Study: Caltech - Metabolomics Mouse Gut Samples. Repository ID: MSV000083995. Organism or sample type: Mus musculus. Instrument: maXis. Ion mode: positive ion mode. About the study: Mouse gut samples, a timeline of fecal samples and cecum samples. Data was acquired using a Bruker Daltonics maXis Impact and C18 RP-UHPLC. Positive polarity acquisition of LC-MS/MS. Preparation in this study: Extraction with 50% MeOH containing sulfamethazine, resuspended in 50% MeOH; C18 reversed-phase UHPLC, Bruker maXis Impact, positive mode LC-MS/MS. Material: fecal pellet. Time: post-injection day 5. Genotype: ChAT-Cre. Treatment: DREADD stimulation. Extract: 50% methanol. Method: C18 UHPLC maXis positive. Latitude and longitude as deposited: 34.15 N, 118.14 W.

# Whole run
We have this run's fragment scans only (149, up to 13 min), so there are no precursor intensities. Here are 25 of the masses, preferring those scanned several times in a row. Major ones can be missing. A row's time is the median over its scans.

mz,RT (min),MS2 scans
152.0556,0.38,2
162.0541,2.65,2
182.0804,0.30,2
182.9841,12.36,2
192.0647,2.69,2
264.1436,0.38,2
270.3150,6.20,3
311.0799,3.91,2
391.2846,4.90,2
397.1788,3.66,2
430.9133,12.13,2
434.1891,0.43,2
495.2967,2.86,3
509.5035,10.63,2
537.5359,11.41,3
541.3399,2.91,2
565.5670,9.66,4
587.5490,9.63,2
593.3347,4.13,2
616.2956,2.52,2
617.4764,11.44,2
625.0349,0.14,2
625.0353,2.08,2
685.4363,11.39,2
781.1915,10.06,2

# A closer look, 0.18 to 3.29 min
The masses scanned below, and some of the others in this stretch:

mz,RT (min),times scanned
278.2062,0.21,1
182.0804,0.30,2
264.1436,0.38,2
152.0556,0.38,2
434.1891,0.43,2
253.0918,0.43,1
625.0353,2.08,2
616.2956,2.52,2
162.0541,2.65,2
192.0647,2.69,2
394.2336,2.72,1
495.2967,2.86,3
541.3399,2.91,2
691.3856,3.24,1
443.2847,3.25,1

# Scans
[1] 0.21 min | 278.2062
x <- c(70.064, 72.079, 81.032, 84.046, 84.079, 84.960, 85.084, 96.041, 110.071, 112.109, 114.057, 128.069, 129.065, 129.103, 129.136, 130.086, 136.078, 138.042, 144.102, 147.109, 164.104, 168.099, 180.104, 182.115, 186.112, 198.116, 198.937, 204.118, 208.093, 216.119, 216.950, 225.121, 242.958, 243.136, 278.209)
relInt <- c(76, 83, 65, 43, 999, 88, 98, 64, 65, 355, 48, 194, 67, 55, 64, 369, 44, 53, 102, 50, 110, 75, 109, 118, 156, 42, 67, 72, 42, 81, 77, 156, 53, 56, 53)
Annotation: Small ions: 144.102 C7H14NO2+, 130.086 C6H12NO2+, 84.079 C5H10N+, 72.079 C4H10N+, 70.064 C4H8N+.

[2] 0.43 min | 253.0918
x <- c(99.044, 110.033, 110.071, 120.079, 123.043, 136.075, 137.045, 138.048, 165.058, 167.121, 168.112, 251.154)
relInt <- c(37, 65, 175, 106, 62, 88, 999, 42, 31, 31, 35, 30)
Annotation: [M+H]+ of C10H12N4O4, probably Deoxyinosine, O=c1[nH]cnc2c1ncn2C1CC(O)C(CO)O1. Likely class: Purine nucleosides.
Possible structures for C10H12N4O4 [M+H]+ (probability): Deoxyinosine, O=c1[nH]cnc2c1ncn2C1CC(O)C(CO)O1, p=0.73 | not listed, p=0.27

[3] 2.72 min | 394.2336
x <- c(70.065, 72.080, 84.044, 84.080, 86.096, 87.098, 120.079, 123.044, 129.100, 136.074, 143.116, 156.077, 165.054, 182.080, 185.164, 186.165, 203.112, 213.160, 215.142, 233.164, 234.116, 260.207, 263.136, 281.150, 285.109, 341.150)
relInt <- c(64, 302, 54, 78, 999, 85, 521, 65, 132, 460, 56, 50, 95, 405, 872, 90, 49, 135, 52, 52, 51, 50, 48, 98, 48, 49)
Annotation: Tentatively Leu-Val-Tyr, CC(C)CC(N)C(=O)NC(C(=O)NC(Cc1ccc(O)cc1)C(=O)O)C(C)C or a related isomer (C20H31N3O5, [M+H]+). Likely class: Polypeptides.
Possible structures for C20H31N3O5 [M+H]+ (probability): Leu-Val-Tyr, CC(C)CC(N)C(=O)NC(C(=O)NC(Cc1ccc(O)cc1)C(=O)O)C(C)C, p=0.41 | Ile-Val-Tyr, CCC(C)C(N)C(=O)NC(C(=O)NC(Cc1ccc(O)cc1)C(=O)O)C(C)C, p=0.12 | not listed, p=0.47

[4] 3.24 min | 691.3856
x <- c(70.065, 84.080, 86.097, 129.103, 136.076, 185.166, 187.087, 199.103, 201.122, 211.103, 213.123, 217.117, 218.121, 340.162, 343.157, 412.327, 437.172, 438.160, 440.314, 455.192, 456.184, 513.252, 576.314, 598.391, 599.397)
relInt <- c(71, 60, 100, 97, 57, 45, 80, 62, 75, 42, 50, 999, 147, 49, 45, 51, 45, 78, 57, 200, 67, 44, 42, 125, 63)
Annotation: Small ions: 84.080 C5H10N+, 70.065 C4H8N+.

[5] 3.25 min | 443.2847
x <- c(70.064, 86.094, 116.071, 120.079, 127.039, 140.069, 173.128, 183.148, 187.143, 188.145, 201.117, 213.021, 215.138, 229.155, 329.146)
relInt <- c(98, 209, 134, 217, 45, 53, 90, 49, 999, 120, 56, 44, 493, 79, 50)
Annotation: Ion formula probably C21H39N4O6+.

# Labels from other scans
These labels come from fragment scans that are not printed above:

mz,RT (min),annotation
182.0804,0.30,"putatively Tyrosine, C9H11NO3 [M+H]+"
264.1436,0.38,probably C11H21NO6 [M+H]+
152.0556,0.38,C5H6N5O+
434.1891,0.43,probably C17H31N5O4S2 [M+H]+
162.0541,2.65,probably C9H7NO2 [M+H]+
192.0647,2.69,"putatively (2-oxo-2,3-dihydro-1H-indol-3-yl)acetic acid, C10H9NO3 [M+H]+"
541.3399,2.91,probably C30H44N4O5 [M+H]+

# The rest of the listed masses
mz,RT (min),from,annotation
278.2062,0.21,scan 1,no label
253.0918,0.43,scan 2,"likely Deoxyinosine, C10H12N4O4 [M+H]+"
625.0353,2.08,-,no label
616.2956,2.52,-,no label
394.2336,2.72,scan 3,"tentatively Leu-Val-Tyr or an isomer, C20H31N3O5 [M+H]+"
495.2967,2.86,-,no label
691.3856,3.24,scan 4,no label
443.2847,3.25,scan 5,tentatively C21H39N4O6+